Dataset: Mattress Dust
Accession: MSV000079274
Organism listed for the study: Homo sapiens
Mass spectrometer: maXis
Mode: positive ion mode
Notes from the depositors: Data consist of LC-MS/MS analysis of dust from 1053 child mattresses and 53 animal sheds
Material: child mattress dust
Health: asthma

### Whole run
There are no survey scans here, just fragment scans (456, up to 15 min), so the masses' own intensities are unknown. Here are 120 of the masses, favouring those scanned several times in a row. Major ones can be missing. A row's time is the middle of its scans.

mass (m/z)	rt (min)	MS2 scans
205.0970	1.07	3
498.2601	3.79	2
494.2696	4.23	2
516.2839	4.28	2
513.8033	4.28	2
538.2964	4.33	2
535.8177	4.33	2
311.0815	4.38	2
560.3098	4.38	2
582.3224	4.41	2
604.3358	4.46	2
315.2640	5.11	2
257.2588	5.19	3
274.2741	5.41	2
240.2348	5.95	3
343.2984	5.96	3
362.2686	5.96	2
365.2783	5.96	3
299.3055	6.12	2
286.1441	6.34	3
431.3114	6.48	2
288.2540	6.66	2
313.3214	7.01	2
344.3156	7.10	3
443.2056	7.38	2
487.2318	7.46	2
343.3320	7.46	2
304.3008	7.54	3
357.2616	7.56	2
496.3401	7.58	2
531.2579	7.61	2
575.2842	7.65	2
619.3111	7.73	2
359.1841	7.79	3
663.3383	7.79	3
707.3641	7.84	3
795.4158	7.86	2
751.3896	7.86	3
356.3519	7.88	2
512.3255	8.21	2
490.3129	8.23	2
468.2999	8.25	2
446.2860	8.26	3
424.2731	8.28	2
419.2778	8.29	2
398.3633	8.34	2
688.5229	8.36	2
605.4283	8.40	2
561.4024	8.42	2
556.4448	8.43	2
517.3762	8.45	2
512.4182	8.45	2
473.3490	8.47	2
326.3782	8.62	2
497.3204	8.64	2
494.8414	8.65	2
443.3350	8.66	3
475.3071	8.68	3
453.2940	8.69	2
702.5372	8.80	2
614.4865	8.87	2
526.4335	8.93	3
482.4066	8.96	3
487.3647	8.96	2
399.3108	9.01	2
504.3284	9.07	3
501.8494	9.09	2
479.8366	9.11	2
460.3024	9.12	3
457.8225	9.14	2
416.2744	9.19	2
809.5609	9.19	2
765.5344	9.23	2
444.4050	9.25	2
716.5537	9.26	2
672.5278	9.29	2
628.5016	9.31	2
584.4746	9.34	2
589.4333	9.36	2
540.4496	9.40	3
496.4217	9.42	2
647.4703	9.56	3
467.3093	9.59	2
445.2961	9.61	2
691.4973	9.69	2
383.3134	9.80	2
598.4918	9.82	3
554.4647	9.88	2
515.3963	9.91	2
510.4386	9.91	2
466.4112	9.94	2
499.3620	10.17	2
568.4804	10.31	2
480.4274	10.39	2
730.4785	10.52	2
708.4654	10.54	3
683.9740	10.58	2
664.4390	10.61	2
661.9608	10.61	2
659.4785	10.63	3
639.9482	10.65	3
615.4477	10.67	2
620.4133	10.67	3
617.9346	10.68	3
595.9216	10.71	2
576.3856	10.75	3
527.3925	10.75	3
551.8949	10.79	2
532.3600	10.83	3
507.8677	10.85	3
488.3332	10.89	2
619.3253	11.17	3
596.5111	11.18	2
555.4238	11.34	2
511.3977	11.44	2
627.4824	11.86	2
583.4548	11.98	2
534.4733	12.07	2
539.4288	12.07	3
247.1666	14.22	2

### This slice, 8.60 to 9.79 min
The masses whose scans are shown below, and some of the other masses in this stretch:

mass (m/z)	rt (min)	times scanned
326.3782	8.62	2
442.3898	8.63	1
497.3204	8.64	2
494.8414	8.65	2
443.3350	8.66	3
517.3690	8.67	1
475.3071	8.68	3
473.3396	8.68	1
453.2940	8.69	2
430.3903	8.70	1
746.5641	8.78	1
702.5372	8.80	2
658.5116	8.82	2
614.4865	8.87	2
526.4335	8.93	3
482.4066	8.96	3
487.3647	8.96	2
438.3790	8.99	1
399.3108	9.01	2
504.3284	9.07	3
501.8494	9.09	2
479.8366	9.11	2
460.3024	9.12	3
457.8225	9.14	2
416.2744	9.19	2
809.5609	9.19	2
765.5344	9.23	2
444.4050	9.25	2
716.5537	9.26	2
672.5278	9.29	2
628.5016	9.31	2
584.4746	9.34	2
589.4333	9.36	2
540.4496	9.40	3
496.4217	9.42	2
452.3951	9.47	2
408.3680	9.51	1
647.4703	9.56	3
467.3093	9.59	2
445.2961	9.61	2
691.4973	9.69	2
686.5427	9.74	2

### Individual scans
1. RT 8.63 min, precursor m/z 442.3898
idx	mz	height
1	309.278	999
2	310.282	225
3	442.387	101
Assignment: Tentative composition C26H52NO4+. This scan alone may not settle the call.
Peak assignments: 442.387: C26H52NO4+ precursor; 309.278: C20H37O2+ (C6H15NO2 lost)

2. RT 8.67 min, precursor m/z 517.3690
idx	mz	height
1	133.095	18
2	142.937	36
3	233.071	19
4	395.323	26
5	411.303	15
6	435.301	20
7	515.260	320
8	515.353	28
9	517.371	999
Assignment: Tentative composition C26H54NaO8+. Another ion of the same compound would help confirm this.

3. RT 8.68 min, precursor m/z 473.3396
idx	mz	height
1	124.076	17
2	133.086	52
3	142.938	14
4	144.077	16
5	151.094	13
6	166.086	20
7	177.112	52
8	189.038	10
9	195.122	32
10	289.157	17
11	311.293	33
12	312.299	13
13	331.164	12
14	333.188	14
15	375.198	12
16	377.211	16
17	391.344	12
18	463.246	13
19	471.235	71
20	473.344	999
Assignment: Tentative composition C24H50NaO7+. Another ion of the same compound would help confirm this.
Peak assignments: 473.344: C24H50NaO7+ precursor; 391.344: C22H47O5+ (C2H3NaO2 lost); 333.188: C14H30NaO7+ (C10H20 lost); 311.293: C20H39O2+; 195.122: C8H19O5+

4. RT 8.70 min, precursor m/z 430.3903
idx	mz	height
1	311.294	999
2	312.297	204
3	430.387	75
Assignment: Tentatively bis(2-hydroxyethyl)-methyl-(2-octadecanoyloxyethyl)azanium, CCCCCCCCCCCCCCCCCC(=O)OCC[N+](C)(CCO)CCO or a related isomer (C25H52NO4, [M]+).
Peak assignments: 430.387: C25H52NO4+ precursor; 311.294: C20H39O2+ (C5H13NO2 lost)

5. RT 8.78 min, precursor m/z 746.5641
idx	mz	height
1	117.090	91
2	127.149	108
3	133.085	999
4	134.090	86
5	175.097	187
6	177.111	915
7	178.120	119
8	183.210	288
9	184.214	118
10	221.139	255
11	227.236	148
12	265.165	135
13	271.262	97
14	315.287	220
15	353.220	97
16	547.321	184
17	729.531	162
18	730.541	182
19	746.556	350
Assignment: Tentative composition C37H80NO13+.
Candidates for C37H76O13 [M+NH4]+, with the chance of each: 0.28 CCCCCCCCCCCCCOCCOCCOCCOCCOCCOCCOCCOCCOCCOCCOCCOCCO; 0.04 CC(C)CCCCCCCCCCOCCOCCOCCOCCOCCOCCOCCOCCOCCOCCOCCOCCO; 0.03 CCCCCCC(CCCCC)COCCOCCOCCOCCOCCOCCOCCOCCOCCOCCOCCOCCO; 0.65 something else
Peak assignments: 746.556: C37H80NO13+ precursor; 729.531: C37H77O13+ (NH3 lost); 315.287: C19H39O3+; 271.262: C17H35O2+; 265.165: C12H25O6+; 227.236: C15H31O+; 221.139: C10H21O5+; 183.210: C13H27+; 175.097: C8H15O4+; 127.149: C9H19+; 117.090: C6H13O2+

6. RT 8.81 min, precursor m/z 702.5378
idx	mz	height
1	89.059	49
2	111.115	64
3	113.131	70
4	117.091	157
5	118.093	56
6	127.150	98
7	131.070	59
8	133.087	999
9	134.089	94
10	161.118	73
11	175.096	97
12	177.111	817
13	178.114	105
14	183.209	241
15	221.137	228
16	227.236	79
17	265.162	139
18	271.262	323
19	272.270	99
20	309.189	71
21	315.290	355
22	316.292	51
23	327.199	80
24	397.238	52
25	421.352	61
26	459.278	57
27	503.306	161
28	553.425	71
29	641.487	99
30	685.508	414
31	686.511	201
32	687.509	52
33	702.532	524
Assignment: Tentative composition C35H76NO12+.
Peak assignments: 702.532: C35H76NO12+ precursor; 685.508: C35H73O12+ (NH3 lost); 641.487: C33H69O11+ (C2H7NO lost); 553.425: C29H61O9+ (C6H15NO3 lost); 503.306: C22H47O12+ (C13H29N lost); 459.278: C20H43O11+; 421.352: C23H49O6+; 315.290: C19H39O3+; 309.189: C14H29O7+; 271.262: C17H35O2+; 265.162: C12H25O6+; 227.236: C15H31O+; 221.137: C10H21O5+; 183.209: C13H27+; 175.096: C8H15O4+; 161.118: C8H17O3+; 131.070: C6H11O3+; 127.150: C9H19+; 117.091: C6H13O2+; 113.131: C8H17+; 111.115: C8H15+; 89.059: C4H9O2+

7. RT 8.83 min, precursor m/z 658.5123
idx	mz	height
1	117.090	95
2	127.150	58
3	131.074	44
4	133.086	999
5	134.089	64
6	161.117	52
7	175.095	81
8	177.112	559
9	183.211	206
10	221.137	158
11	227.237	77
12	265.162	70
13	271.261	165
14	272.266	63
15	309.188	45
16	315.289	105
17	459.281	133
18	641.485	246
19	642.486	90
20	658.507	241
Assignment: Tentatively C13-Alcohol-10-ethoxylate, CCCCCCCCCCCCCOCCOCCOCCOCCOCCOCCOCCOCCOCCOCCO or a related isomer (C33H68O11, [M+NH4]+). Likely class: Organooxygen compounds.
Candidates for C33H68O11 [M+NH4]+, with the chance of each: 0.41 C13-Alcohol-10-ethoxylate, CCCCCCCCCCCCCOCCOCCOCCOCCOCCOCCOCCOCCOCCOCCO; 0.04 CC(C)CCCCCCCCCCOCCOCCOCCOCCOCCOCCOCCOCCOCCOCCO; 0.55 something else
Peak assignments: 658.507: C33H72NO11+ precursor; 641.485: C33H69O11+ (NH3 lost); 459.281: C20H43O11+ (C13H29N lost); 315.289: C19H39O3+; 271.261: C17H35O2+; 265.162: C12H25O6+; 227.237: C15H31O+; 221.137: C10H21O5+; 183.211: C13H27+; 175.095: C8H15O4+; 161.117: C8H17O3+; 117.090: C6H13O2+

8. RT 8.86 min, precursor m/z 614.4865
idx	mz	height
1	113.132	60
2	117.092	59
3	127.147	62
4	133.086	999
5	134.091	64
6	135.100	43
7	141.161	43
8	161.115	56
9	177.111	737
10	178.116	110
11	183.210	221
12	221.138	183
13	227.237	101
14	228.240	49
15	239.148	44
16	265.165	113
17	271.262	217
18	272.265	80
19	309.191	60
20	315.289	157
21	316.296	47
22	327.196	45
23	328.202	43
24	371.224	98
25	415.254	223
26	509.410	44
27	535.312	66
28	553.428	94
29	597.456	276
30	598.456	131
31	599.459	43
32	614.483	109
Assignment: Tentatively CCCCCCCCCCCCCOCCOCCOCCOCCOCCOCCOCCOCCOCCO or a related isomer (C31H64O10, [M+NH4]+).
Candidates for C31H64O10 [M+NH4]+, with the chance of each: 0.37 CCCCCCCCCCCCCOCCOCCOCCOCCOCCOCCOCCOCCOCCO; 0.06 CC(C)CCCCCCCCCCOCCOCCOCCOCCOCCOCCOCCOCCOCCO; 0.04 CCCCCCCCCCC(C)COCCOCCOCCOCCOCCOCCOCCOCCOCCO; 0.53 something else
Peak assignments: 614.483: C31H68NO10+ precursor; 598.456: C30H64NO10+ (CH4 lost); 597.456: C31H65O10+ (NH3 lost); 553.428: C29H61O9+ (C2H7NO lost); 509.410: C27H57O8+ (C4H11NO2 lost); 415.254: C18H39O10+ (C13H29N lost); 371.224: C16H35O9+; 315.289: C19H39O3+; 309.191: C14H29O7+; 271.262: C17H35O2+; 265.165: C12H25O6+; 239.148: C10H23O6+; 227.237: C15H31O+; 221.138: C10H21O5+; 183.210: C13H27+; 161.115: C8H17O3+; 135.100: C6H15O3+; 127.147: C9H19+; 117.092: C6H13O2+; 113.132: C8H17+

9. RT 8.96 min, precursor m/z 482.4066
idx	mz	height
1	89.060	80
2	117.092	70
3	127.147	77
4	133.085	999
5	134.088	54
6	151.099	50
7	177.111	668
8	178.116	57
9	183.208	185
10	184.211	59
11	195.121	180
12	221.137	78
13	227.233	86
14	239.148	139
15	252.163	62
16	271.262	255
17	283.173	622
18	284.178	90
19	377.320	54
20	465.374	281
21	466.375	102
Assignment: Likely formula C25H52O7 ([M+NH4]+, ion C25H56NO7+).
Candidates for C25H52O7 [M+NH4]+, with the chance of each: 0.24 CCCCCCCCCCCCCOCCOCCOCCOCCOCCOCCO; 0.08 CCCCCCCCCCCC(C)OCCOCCOCCOCCOCCOCCO (in silico); 0.68 something else
Peak assignments: 465.374: C25H53O7+ (NH3 lost); 283.173: C12H27O7+ (C13H29N lost); 239.148: C10H23O6+; 195.121: C8H19O5+; 127.147: C9H19+; 117.092: C6H13O2+

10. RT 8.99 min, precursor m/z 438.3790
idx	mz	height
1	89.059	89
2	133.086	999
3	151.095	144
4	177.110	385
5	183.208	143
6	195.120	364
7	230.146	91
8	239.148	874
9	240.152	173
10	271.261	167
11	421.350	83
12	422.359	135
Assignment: Likely formula C23H48O6 ([M+NH4]+, ion C23H52NO6+).
Candidates for C23H48O6 [M+NH4]+, with the chance of each: 0.13 2-[2-[2-[2-(2-tridecoxyethoxy)ethoxy]ethoxy]ethoxy]ethanol, CCCCCCCCCCCCCOCCOCCOCCOCCOCCO; 0.12 CCCCCCCCCCCC(C)OCCOCCOCCOCCOCCO (in silico); 0.75 something else
Peak assignments: 421.350: C23H49O6+ (NH3 lost); 239.148: C10H23O6+ (C13H29N lost); 195.120: C8H19O5+; 151.095: C6H15O4+

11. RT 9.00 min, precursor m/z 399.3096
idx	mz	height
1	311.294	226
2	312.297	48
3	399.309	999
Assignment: Tentatively 2-[2-[2-(2-tridecan-7-yloxyethoxy)ethoxy]ethoxy]ethanol, CCCCCCC(CCCCCC)OCCOCCOCCOCCO or a related isomer (C21H44O5, [M+Na]+). Another ion of the same compound would help confirm this.
Peak assignments: 399.309: C21H44NaO5+ precursor; 311.294: C20H39O2+

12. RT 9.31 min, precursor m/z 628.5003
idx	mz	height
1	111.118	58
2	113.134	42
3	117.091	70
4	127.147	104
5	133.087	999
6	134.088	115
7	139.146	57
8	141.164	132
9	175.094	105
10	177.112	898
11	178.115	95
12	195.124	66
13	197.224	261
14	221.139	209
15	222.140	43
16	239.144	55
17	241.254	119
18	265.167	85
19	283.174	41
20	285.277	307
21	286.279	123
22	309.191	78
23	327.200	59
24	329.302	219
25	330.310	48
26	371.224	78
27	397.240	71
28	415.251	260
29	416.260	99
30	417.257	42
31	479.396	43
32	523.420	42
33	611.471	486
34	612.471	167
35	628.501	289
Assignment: Likely formula C32H66O10 ([M+NH4]+, ion C32H70NO10+).
Candidates for C32H66O10 [M+NH4]+, with the chance of each: 0.49 CCCCCCCCCCCCCCOCCOCCOCCOCCOCCOCCOCCOCCOCCO; 0.51 something else
Peak assignments: 628.501: C32H70NO10+ precursor; 612.471: C31H66NO10+ (CH4 lost); 611.471: C32H67O10+ (NH3 lost); 523.420: C28H59O8+ (C4H11NO2 lost); 479.396: C26H55O7+ (C6H15NO3 lost); 415.251: C18H39O10+; 371.224: C16H35O9+; 329.302: C20H41O3+; 327.200: C14H31O8+; 309.191: C14H29O7+; 285.277: C18H37O2+; 283.174: C12H27O7+; 241.254: C16H33O+; 239.144: C17H19O+; 221.139: C10H21O5+; 195.124: C8H19O5+; 141.164: C10H21+; 139.146: C10H19+; 127.147: C9H19+; 117.091: C6H13O2+; 111.118: C8H15+

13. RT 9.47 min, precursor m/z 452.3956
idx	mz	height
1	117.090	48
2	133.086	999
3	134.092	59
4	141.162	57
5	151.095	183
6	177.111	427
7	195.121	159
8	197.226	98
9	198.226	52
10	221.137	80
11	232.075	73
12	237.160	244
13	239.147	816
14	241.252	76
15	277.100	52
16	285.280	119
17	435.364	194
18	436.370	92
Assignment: The ion is C24H54NO6+.
Peak assignments: 435.364: C24H51O6+ (NH3 lost); 241.252: C16H33O+; 239.147: C10H23O6+; 197.226: C14H29+; 195.121: C8H19O5+; 151.095: C6H15O4+; 141.162: C10H21+; 117.090: C6H13O2+

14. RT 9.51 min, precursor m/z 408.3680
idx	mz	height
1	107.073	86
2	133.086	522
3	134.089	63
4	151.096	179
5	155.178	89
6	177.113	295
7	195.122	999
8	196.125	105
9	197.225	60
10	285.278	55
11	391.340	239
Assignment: Likely formula C22H46O5 ([M+NH4]+, ion C22H50NO5+).
Candidates for C22H46O5 [M+NH4]+, with the chance of each: 0.47 2-[2-[2-(2-tetradecoxyethoxy)ethoxy]ethoxy]ethanol, CCCCCCCCCCCCCCOCCOCCOCCOCCO; 0.03 CCCCCCCCCCC(C)CCOCCOCCOCCOCCO (in silico); 0.50 something else
Peak assignments: 391.340: C22H47O5+ (NH3 lost); 197.225: C14H29+; 195.122: C8H19O5+; 155.178: C11H23+; 151.096: C6H15O4+

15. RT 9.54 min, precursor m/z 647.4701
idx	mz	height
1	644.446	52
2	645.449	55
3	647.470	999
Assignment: Tentative composition C33H68NaO10+. This scan alone may not settle the call.

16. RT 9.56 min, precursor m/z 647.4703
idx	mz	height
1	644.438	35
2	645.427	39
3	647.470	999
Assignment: Tentative composition C33H68NaO10+. This scan alone may not settle the call.

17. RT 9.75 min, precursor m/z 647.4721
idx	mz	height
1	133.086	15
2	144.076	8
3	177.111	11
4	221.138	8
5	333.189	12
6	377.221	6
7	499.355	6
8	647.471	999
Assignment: Likely formula C33H68O10 ([M+Na]+, ion C33H68NaO10+). Another ion of the same compound would help confirm this.
Peak assignments: 647.471: C33H68NaO10+ precursor; 499.355: C26H52NaO7+ (C7H16O3 lost); 221.138: C10H21O5+

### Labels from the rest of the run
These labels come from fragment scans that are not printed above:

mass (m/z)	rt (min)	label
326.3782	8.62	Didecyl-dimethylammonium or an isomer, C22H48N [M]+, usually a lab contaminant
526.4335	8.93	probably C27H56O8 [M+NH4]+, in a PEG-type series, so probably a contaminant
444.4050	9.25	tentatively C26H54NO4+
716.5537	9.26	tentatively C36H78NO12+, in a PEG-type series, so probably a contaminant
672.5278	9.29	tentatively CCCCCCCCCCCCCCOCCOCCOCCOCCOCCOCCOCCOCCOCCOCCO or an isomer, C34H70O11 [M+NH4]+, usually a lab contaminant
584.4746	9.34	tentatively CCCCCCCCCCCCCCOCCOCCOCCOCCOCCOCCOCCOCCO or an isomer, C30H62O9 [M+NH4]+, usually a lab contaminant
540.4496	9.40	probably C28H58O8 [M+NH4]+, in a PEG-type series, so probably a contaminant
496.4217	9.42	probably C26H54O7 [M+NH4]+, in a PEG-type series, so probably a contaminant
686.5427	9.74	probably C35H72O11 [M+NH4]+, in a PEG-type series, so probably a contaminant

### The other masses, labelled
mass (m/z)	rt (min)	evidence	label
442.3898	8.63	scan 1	tentatively C26H52NO4+
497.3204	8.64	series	probably an ethoxylated polymer, one of a series 44.026 Da apart in neutral mass
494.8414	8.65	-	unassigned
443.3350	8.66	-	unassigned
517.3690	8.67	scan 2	tentatively C26H54NaO8+
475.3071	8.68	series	probably an ethoxylated polymer, one of a series 44.026 Da apart in neutral mass
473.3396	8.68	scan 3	tentatively C24H50NaO7+
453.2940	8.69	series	probably an ethoxylated polymer, one of a series 44.026 Da apart in neutral mass
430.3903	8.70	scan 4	tentatively bis(2-hydroxyethyl)-methyl-(2-octadecanoyloxyethyl)azanium or an isomer, C25H52NO4 [M]+, usually a lab contaminant
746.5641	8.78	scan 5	tentatively C37H80NO13+, in a PEG-type series, so probably a contaminant
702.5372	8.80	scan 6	tentatively C35H76NO12+, in a PEG-type series, so probably a contaminant
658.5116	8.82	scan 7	tentatively C13-Alcohol-10-ethoxylate or an isomer, C33H68O11 [M+NH4]+, usually a lab contaminant
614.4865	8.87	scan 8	tentatively CCCCCCCCCCCCCOCCOCCOCCOCCOCCOCCOCCOCCOCCO or an isomer, C31H64O10 [M+NH4]+, usually a lab contaminant
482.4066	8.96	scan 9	probably C25H52O7 [M+NH4]+, in a PEG-type series, so probably a contaminant
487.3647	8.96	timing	probably [M+Na]+ of the molecule that gives 482.4066 (C25H52O7), in a PEG-type series, so probably a contaminant
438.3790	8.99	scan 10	probably C23H48O6 [M+NH4]+, in a PEG-type series, so probably a contaminant
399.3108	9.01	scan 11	tentatively 2-[2-[2-(2-tridecan-7-yloxyethoxy)ethoxy]ethoxy]ethanol or an isomer, C21H44O5 [M+Na]+, usually a lab contaminant
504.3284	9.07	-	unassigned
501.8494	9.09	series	probably an ethoxylated polymer, one of a series 44.026 Da apart in neutral mass
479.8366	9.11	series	probably an ethoxylated polymer, one of a series 44.026 Da apart in neutral mass
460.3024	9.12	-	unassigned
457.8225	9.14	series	probably an ethoxylated polymer, one of a series 44.026 Da apart in neutral mass
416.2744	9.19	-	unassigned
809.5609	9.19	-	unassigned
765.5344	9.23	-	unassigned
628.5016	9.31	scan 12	probably C32H66O10 [M+NH4]+, in a PEG-type series, so probably a contaminant
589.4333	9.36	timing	probably [M+Na]+ of the molecule that gives 584.4746 (tentatively CCCCCCCCCCCCCCOCCOCCOCCOCCOCCOCCOCCOCCO or an isomer), usually a lab contaminant
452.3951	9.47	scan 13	C24H54NO6+, in a PEG-type series, so probably a contaminant
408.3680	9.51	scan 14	probably C22H46O5 [M+NH4]+, in a PEG-type series, so probably a contaminant
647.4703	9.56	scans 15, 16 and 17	probably C33H68O10 [M+Na]+, in a PEG-type series, so probably a contaminant
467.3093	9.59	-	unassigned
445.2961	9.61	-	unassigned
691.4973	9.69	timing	probably [M+Na]+ of the molecule that gives 686.5427 (C35H72O11), in a PEG-type series, so probably a contaminant

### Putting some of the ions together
- At 8.96 min, 2 masses probably come from one molecule, C25H52O7, in a PEG-type series, so probably a contaminant: 482.4066 [M+NH4]+ and 487.3647 [M+Na]+.
- At 9.34 min, 2 masses probably come from one molecule, tentatively CCCCCCCCCCCCCCOCCOCCOCCOCCOCCOCCOCCOCCO or an isomer (C30H62O9), usually a lab contaminant: 584.4746 [M+NH4]+ and 589.4333 [M+Na]+.
- At 9.74 min, 2 masses probably come from one molecule, C35H72O11, in a PEG-type series, so probably a contaminant: 686.5427 [M+NH4]+ and 691.4973 [M+Na]+.